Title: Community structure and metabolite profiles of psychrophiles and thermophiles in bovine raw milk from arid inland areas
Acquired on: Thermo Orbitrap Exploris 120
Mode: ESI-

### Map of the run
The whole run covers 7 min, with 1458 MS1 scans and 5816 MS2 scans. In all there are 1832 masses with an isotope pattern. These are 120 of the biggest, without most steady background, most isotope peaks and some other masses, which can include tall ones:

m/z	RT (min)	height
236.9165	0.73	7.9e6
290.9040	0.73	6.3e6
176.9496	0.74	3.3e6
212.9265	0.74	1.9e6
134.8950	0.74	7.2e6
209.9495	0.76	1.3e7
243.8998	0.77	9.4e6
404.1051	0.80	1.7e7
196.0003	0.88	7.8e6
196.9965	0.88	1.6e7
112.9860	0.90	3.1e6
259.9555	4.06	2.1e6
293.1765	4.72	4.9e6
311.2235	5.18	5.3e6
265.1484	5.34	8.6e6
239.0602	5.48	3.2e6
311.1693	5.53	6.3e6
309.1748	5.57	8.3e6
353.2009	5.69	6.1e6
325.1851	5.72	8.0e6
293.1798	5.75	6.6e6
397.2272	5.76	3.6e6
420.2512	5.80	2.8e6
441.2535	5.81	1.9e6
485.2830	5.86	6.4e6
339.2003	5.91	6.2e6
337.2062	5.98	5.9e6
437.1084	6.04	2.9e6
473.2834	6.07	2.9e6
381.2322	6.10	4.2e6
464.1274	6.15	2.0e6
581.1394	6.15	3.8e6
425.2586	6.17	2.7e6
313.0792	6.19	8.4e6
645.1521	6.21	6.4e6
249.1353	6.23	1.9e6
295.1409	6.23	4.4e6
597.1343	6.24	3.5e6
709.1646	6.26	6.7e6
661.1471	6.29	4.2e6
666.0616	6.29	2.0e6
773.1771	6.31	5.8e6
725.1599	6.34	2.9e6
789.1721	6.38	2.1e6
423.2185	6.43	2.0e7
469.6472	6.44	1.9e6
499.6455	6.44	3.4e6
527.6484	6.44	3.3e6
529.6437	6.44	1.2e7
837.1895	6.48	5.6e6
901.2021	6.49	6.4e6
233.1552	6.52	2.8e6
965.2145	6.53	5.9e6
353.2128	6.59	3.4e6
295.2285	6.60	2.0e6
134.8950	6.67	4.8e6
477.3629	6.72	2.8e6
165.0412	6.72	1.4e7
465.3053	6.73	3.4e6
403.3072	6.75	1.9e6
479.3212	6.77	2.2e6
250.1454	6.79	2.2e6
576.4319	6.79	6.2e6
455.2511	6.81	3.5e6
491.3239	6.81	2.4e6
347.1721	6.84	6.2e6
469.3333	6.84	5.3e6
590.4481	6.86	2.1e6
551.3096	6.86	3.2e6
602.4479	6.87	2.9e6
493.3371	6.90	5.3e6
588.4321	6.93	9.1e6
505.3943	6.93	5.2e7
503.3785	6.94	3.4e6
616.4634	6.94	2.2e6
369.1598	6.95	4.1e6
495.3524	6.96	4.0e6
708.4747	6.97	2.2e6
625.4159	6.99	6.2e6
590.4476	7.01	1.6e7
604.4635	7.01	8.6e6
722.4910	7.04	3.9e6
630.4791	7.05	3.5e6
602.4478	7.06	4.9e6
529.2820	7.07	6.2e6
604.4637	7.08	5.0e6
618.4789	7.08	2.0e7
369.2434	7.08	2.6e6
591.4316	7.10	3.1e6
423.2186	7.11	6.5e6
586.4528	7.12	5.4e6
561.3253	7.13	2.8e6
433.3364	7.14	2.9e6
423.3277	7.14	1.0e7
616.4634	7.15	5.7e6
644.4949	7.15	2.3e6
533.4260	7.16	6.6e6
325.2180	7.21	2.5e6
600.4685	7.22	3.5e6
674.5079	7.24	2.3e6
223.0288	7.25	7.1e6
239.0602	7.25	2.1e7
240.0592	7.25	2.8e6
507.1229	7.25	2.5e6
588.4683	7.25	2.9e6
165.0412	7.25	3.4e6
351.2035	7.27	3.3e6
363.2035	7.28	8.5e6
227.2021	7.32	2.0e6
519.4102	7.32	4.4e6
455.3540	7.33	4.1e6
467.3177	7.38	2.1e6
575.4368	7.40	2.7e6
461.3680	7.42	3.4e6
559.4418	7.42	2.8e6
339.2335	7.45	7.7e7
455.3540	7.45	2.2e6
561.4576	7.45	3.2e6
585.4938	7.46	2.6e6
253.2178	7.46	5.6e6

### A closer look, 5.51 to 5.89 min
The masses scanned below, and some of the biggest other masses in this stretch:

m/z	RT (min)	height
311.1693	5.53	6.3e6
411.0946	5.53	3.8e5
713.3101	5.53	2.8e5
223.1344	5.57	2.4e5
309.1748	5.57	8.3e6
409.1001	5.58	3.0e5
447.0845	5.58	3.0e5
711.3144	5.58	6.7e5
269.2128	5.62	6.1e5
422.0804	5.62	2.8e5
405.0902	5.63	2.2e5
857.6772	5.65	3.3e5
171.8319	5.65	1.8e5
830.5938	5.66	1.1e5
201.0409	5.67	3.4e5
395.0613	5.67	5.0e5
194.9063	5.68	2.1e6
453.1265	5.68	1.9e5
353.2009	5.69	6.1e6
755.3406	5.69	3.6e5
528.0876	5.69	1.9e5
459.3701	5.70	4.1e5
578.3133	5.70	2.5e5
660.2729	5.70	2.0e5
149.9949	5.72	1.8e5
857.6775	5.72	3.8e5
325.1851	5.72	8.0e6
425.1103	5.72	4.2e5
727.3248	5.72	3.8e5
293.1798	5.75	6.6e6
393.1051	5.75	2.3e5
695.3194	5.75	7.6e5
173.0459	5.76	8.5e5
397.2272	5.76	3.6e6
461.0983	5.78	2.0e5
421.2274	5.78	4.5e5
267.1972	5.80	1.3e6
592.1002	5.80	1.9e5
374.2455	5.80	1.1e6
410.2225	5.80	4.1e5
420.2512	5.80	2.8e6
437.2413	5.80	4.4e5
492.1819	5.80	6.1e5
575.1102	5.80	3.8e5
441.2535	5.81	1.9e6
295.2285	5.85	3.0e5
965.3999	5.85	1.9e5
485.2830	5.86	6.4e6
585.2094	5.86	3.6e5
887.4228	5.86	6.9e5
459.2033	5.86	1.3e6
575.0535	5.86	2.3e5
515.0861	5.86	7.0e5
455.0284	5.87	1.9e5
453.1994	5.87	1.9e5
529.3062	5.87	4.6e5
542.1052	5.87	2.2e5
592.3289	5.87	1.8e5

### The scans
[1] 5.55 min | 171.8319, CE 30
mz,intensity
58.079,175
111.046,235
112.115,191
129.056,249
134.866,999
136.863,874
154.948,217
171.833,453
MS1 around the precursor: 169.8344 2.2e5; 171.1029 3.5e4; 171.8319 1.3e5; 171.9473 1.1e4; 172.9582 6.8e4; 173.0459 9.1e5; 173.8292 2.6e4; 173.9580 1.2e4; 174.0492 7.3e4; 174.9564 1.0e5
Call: Reads as inorganic or metal-containing ion.

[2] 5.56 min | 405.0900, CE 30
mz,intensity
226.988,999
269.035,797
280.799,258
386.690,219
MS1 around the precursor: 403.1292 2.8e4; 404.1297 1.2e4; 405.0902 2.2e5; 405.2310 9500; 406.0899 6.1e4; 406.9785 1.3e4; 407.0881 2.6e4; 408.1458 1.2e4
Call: Reads as inorganic or metal-containing ion.

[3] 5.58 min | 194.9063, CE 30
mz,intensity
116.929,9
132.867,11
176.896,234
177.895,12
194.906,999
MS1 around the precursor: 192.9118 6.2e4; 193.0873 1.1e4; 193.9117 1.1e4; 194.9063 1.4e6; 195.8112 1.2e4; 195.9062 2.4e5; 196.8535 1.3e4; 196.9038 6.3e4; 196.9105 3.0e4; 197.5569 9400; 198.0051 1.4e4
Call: Reads as inorganic or metal-containing ion.

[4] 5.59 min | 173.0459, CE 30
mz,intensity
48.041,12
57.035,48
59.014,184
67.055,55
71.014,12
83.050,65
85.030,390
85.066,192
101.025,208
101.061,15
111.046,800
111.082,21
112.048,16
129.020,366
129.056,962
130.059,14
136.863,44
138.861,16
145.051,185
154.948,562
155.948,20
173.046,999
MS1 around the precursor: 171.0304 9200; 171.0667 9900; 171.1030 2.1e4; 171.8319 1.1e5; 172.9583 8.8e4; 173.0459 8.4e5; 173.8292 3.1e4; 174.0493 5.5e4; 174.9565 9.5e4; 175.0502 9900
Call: Likely formula C7H10O5 ([M-H]-, ion C7H9O5-).
Peak assignments: 173.046 precursor; 145.051 C6H9O4- (loss of CO); 129.056 C6H9O3- (loss of CO2); 129.020 C5H5O4- (loss of C2H4O); 111.046 C6H7O2- (loss of CH2O3); 101.025 C4H5O3- (loss of C3H4O2); 85.066 C5H9O- (loss of C2O4); 85.030 C4H5O2- (loss of C3H4O3); 83.050 C5H7O- (loss of C2H2O4); 67.055 C5H7-; 59.014 C2H3O2-; 57.035 C3H5O-
Possible structures for C7H10O5 [M-H]- (probability): 2-Oxoheptanedioic acid, O=C(O)CCCCC(=O)C(=O)O: 0.30; C=C(C(=O)O)C(O)CCC(=O)O (in silico): 0.05; 2-(2-oxoethyl)pentanedioic acid, O=CCC(CCC(=O)O)C(=O)O: 0.04; O=C(O)CCC1OC(=O)CC1O (in silico): 0.03; something else: 0.58

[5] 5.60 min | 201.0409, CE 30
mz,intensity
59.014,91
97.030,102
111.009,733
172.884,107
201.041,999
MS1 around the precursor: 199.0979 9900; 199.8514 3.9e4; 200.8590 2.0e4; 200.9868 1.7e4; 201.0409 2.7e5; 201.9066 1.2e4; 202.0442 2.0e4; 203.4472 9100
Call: Ion formula C8H9O6-; adduct and structure open.
Peak assignments: 201.041 precursor; 111.009 C5H3O3- (loss of C3H6O3); 97.030 C5H5O2-; 59.014 C2H3O2-

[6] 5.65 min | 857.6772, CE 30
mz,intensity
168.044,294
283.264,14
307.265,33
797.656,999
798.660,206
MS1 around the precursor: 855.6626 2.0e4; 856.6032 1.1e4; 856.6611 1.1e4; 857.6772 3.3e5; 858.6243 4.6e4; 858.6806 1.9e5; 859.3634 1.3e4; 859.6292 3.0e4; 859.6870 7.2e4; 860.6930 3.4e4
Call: [M+HCOO]- of SM 42:2;O2, C47H93N2O6P (rule-based lipid annotation).
Peak assignments: 797.656 C46H90N2O6P- (loss of C2H4O2); 168.044 C4H11NO4P-

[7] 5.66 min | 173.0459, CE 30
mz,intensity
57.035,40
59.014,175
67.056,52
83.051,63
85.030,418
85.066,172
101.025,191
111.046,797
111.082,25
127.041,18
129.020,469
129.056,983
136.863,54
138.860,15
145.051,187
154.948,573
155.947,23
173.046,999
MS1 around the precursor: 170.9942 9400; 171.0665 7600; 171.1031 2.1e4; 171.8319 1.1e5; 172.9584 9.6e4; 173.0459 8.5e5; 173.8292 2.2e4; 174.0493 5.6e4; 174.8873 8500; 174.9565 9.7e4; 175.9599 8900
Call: Likely formula C7H10O5 ([M-H]-, ion C7H9O5-).
Peak assignments: 173.046 precursor; 145.051 C6H9O4- (loss of CO); 129.056 C6H9O3- (loss of CO2); 129.020 C5H5O4- (loss of C2H4O); 111.046 C6H7O2- (loss of CH2O3); 101.025 C4H5O3- (loss of C3H4O2); 85.066 C5H9O- (loss of C2O4); 85.030 C4H5O2- (loss of C3H4O3); 83.051 C5H7O- (loss of C2H2O4); 67.056 C5H7-; 59.014 C2H3O2-; 57.035 C3H5O-
Possible structures for C7H10O5 [M-H]- (probability): 2-Oxoheptanedioic acid, O=C(O)CCCCC(=O)C(=O)O: 0.30; C=C(C(=O)O)C(O)CCC(=O)O (in silico): 0.05; 2-(2-oxoethyl)pentanedioic acid, O=CCC(CCC(=O)O)C(=O)O: 0.04; O=C(O)CCC1OC(=O)CC1O (in silico): 0.03; something else: 0.58

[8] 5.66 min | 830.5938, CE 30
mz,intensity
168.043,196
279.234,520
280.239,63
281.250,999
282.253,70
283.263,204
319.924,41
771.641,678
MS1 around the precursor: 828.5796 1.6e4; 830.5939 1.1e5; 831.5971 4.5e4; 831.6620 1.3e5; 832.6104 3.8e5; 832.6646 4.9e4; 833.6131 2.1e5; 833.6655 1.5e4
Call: Likely formula C44H84NO8P ([M+HCOO]-, ion C45H85NO10P-). Class: Glycerophospholipids.
Peak assignments: 281.250 C18H33O2-; 279.234 C18H31O2-; 168.043 C4H11NO4P-

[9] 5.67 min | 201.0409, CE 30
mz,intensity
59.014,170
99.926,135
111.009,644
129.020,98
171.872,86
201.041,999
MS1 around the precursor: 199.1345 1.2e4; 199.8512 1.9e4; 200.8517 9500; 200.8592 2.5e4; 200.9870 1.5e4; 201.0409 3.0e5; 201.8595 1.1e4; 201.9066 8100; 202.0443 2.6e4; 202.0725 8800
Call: Likely formula C8H10O6 ([M-H]-, ion C8H9O6-).
Peak assignments: 201.041 precursor; 129.020 C5H5O4- (loss of C3H4O2); 111.009 C5H3O3- (loss of C3H6O3); 59.014 C2H3O2-
Possible structures for C8H10O6 [M-H]- (probability): [5-(2-hydroxyethyl)-2-oxo-1,3-dioxol-4-yl]methyl acetate, CC(=O)OCc1oc(=O)oc1CCO: 0.28; 2-(1,2-dihydroxypropyl)-1,3-dioxepine-4,7-dione, CC(O)C(O)C1OC(=O)C=CC(=O)O1: 0.13; 2-[2-(2-ethoxy-2-oxoethyl)-3-oxooxiran-2-yl]acetic acid, CCOC(=O)CC1(CC(=O)O)OC1=O: 0.11; something else: 0.48

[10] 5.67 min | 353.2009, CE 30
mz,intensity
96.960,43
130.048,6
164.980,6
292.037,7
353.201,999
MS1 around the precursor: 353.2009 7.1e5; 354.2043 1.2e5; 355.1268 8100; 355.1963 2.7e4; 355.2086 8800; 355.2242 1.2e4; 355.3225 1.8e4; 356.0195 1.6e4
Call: Likely formula C16H34O6S ([M-H]-, ion C16H33O6S-).
Peak assignments: 353.201 precursor; 96.960 HO4S-

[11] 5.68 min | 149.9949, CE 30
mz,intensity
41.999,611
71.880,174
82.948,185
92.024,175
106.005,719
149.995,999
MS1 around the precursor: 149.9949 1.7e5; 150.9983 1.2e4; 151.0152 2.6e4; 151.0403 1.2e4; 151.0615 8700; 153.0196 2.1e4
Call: Best ion formula, uncertain: C5N3O3-.

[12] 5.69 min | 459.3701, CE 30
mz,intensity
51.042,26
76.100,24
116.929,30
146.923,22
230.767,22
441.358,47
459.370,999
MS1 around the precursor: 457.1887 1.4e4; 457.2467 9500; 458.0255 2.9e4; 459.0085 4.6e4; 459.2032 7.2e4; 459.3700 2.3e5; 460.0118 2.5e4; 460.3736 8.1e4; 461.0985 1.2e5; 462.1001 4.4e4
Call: Ion formula C26H51O6-; adduct and structure open.

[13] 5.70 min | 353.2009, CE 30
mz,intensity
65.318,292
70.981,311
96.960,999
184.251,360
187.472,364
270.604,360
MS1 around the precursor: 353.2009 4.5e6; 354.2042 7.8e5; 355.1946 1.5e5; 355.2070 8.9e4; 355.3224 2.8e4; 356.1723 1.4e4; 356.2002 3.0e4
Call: Best ion formula, uncertain: C16H33O6S-. A better scan would help confirm this. Much of the strong signal is not assigned to this ion.

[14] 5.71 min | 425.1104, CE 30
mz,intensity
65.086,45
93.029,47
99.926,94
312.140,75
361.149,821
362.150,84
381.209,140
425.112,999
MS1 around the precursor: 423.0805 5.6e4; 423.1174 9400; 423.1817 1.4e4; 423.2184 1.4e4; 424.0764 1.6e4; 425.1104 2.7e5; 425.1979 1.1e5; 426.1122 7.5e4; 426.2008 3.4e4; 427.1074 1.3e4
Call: Formula candidates: C23H22ClN2O2S-, score 0.49.

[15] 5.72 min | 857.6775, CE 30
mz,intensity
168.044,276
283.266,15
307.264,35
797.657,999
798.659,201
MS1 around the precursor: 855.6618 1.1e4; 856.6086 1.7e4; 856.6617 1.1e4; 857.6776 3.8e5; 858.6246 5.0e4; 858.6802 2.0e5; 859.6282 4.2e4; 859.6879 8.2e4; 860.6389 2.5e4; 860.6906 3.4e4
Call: Level 3: SM 42:2;O2 | C47H93N2O6P | [M+HCOO]-.
Peak assignments: 797.657 C46H90N2O6P- (loss of C2H4O2); 168.044 C4H11NO4P-

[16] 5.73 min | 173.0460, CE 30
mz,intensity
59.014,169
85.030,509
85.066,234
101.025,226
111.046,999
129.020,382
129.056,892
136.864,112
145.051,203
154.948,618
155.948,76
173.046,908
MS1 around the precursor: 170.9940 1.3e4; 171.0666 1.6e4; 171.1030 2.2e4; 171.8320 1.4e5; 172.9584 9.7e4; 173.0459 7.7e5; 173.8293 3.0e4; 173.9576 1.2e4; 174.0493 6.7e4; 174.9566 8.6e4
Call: Likely formula C7H10O5 ([M-H]-, ion C7H9O5-).
Peak assignments: 173.046 precursor; 145.051 C6H9O4- (loss of CO); 129.056 C6H9O3- (loss of CO2); 129.020 C5H5O4- (loss of C2H4O); 111.046 C6H7O2- (loss of CH2O3); 101.025 C4H5O3- (loss of C3H4O2); 85.066 C5H9O- (loss of C2O4); 85.030 C4H5O2- (loss of C3H4O3); 59.014 C2H3O2-
Possible structures for C7H10O5 [M-H]- (probability): 2-Oxoheptanedioic acid, O=C(O)CCCCC(=O)C(=O)O: 0.30; C=C(C(=O)O)C(O)CCC(=O)O (in silico): 0.05; 2-(2-oxoethyl)pentanedioic acid, O=CCC(CCC(=O)O)C(=O)O: 0.04; O=C(O)CCC1OC(=O)CC1O (in silico): 0.03; something else: 0.58

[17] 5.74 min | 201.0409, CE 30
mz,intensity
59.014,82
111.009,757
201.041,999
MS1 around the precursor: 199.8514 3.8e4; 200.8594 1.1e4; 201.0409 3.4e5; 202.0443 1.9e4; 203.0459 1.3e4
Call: Ion formula C8H9O6-; adduct and structure open.
Peak assignments: 201.041 precursor; 111.009 C5H3O3- (loss of C3H6O3); 59.014 C2H3O2-
Possible structures for C8H10O6 [M-H]- (probability): 3-ethoxycarbonylpent-2-enedioic acid, CCOC(=O)C(=CC(=O)O)CC(=O)O: 0.17; something else: 0.83

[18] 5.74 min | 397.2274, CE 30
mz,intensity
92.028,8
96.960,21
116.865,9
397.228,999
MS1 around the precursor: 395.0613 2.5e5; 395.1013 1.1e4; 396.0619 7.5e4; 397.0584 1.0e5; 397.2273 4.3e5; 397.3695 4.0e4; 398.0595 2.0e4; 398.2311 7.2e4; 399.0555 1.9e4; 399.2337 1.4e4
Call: Ion formula C18H37O7S-; adduct and structure open. Class: Organic sulfuric acids and derivatives.
Peak assignments: 397.228 precursor; 96.960 HO4S-; 92.028 C6H4O-•

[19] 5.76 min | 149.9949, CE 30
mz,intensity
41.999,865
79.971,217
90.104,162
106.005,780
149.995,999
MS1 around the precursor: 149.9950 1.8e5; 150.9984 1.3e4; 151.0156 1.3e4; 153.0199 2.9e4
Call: Best ion formula, uncertain: C5N3O3-.

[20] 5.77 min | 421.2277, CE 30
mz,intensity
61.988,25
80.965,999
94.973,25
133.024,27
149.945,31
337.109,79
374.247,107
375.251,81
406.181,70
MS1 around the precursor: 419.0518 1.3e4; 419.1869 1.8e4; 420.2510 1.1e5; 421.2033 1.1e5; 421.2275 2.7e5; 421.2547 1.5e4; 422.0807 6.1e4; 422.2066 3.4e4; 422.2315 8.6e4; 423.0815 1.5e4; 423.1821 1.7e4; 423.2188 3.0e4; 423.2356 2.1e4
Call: Likely formula C20H38O7S ([M-H]-, ion C20H37O7S-). Class: Fatty Acyls.
Peak assignments: 80.965 HO3S-

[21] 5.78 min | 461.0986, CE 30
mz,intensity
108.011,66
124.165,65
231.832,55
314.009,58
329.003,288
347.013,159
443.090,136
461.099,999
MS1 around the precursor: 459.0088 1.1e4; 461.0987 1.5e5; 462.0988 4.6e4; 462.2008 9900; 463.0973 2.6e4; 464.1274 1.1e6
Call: The ion is best explained as C15H16F3N8O4S-.
Peak assignments: 461.099 precursor; 443.090 C15H14F3N8O3S- (loss of H2O); 347.013 C8H5F2N8O4S-; 314.009 C9H3F3N7OS-; 108.011 C2H3FNO3-

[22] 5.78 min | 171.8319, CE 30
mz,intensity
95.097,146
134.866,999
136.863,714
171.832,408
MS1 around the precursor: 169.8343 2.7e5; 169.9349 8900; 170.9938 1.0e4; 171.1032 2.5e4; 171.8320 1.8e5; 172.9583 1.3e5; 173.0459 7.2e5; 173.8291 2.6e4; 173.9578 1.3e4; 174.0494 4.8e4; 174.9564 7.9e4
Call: Reads as inorganic or metal-containing ion. A better scan would help confirm this.

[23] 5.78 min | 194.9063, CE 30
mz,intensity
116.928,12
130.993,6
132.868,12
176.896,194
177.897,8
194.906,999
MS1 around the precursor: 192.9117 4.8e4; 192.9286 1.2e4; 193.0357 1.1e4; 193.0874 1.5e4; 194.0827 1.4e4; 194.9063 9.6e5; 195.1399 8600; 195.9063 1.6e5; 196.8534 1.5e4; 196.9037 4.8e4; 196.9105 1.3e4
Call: Reads as inorganic or metal-containing ion.

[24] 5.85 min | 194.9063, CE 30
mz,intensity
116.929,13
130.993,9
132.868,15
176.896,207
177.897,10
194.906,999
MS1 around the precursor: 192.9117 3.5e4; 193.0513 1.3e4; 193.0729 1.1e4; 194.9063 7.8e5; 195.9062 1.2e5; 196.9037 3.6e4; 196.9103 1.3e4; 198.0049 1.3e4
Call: Reads as inorganic or metal-containing ion.

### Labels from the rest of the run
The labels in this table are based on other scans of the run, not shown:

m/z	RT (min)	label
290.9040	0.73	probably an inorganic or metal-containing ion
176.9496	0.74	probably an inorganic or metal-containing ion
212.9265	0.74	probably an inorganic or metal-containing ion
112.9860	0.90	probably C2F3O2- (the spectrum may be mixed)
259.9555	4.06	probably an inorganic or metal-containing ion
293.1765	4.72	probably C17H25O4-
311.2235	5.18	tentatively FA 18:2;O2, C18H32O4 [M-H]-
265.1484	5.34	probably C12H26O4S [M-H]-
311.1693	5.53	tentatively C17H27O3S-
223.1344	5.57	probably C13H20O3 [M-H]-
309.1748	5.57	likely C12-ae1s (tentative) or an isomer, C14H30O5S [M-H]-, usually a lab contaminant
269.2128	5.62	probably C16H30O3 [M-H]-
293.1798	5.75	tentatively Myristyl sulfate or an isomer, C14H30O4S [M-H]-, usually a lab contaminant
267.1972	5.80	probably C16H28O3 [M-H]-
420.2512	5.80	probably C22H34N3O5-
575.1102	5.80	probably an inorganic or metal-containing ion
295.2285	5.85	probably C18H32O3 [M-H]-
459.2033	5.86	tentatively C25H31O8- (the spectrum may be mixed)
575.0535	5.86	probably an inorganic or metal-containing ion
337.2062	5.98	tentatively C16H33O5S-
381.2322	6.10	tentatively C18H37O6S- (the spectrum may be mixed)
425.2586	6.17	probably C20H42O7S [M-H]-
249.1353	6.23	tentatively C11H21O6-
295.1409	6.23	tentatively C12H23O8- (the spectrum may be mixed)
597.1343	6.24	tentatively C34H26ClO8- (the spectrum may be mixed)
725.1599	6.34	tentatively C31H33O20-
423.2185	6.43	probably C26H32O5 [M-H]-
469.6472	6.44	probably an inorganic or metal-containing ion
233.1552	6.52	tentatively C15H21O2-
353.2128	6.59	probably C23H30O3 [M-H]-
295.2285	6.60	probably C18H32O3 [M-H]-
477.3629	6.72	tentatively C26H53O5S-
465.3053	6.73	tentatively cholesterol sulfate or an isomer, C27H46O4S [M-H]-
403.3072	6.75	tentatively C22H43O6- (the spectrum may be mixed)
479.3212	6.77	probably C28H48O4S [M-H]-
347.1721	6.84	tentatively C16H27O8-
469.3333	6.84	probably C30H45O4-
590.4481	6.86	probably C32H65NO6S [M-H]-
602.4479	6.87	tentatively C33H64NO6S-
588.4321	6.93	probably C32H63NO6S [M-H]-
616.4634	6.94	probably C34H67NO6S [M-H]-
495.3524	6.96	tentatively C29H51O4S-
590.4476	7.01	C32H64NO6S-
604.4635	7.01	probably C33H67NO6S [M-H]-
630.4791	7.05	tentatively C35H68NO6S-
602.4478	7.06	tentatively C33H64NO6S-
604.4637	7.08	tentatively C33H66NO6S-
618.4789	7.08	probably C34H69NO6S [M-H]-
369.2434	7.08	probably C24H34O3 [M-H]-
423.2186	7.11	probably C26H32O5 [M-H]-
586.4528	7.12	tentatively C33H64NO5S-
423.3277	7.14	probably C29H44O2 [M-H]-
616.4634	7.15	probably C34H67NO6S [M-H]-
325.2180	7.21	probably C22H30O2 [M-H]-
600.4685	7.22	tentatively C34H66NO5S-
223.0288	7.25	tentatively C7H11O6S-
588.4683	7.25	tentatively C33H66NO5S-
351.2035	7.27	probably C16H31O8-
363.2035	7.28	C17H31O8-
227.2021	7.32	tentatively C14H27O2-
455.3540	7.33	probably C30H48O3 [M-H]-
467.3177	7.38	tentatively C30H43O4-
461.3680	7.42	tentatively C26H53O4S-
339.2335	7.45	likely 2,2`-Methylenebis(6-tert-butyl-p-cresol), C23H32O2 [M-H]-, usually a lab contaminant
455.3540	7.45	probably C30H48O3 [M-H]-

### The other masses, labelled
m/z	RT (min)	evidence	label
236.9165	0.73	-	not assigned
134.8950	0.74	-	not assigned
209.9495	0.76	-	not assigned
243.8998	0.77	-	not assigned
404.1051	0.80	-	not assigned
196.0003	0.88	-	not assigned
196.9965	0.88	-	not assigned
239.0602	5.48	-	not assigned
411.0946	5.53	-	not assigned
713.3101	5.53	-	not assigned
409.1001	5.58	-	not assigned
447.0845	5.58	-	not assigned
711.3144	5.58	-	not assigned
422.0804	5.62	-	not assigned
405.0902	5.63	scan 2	probably an inorganic or metal-containing ion
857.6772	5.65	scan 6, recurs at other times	SM 42:2;O2, C47H93N2O6P [M+HCOO]- (perhaps background, or a peak's tail)
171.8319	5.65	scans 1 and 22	probably an inorganic or metal-containing ion
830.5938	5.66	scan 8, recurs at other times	probably C44H84NO8P [M+HCOO]- (perhaps background, or a peak's tail)
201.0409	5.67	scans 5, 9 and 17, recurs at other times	probably C8H10O6 [M-H]- (perhaps background, or a peak's tail)
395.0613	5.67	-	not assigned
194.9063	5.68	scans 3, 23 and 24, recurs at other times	probably an inorganic or metal-containing ion (perhaps background, or a peak's tail)
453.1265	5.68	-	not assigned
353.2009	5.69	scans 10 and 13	probably C16H34O6S [M-H]-
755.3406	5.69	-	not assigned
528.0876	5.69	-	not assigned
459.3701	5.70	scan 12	probably C26H51O6-
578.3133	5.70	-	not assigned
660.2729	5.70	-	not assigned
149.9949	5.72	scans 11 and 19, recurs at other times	tentatively C5N3O3- (perhaps background, or a peak's tail)
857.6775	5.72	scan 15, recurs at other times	SM 42:2;O2, C47H93N2O6P [M+HCOO]- (perhaps background, or a peak's tail)
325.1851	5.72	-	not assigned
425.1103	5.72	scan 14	not assigned
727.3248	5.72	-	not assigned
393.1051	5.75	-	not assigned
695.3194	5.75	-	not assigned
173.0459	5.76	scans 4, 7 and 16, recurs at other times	probably C7H10O5 [M-H]- (perhaps background, or a peak's tail)
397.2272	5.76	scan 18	C18H37O7S-
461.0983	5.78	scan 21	C15H16F3N8O4S-
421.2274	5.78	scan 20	probably C20H38O7S [M-H]-
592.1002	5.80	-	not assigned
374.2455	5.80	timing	probably [M-H]- of the molecule that gives 420.2512 (C21H33N3O3)
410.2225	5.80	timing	probably [M+Cl]- of the molecule that gives 420.2512 (C21H33N3O3)
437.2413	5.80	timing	probably [M+NO3]- of the molecule that gives 420.2512 (C21H33N3O3)
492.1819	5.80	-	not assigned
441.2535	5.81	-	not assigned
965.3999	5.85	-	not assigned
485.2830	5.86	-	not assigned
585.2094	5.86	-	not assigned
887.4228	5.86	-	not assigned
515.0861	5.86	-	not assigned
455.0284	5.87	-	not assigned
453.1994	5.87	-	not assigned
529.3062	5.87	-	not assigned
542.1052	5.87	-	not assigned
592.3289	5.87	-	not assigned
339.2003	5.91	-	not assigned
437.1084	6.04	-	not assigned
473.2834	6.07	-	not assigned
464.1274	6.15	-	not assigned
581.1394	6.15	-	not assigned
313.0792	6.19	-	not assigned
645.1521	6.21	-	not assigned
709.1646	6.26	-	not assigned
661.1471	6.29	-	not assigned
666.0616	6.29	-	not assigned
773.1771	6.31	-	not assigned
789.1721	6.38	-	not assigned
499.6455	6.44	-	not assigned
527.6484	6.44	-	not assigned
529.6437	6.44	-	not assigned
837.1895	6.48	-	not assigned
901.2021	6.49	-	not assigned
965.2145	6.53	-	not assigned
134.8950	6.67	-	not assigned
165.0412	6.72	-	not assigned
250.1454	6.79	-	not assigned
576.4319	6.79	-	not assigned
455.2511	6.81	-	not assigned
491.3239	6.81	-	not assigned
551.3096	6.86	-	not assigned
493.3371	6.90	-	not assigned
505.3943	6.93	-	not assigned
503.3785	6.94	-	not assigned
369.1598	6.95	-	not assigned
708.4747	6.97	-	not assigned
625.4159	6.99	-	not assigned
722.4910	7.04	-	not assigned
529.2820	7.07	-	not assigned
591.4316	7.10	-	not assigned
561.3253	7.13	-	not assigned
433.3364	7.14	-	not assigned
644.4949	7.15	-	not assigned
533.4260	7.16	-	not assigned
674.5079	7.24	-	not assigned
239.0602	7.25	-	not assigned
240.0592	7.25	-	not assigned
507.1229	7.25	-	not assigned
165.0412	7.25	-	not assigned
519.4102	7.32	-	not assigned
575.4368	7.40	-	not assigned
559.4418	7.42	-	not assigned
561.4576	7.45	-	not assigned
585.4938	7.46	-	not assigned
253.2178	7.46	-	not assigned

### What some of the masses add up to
- At 5.80 min, 4 masses probably come from one molecule, C21H33N3O3: 420.2512 [M+HCOO]-, 374.2455 [M-H]-, 410.2225 [M+Cl]- and 437.2413 [M+NO3]-.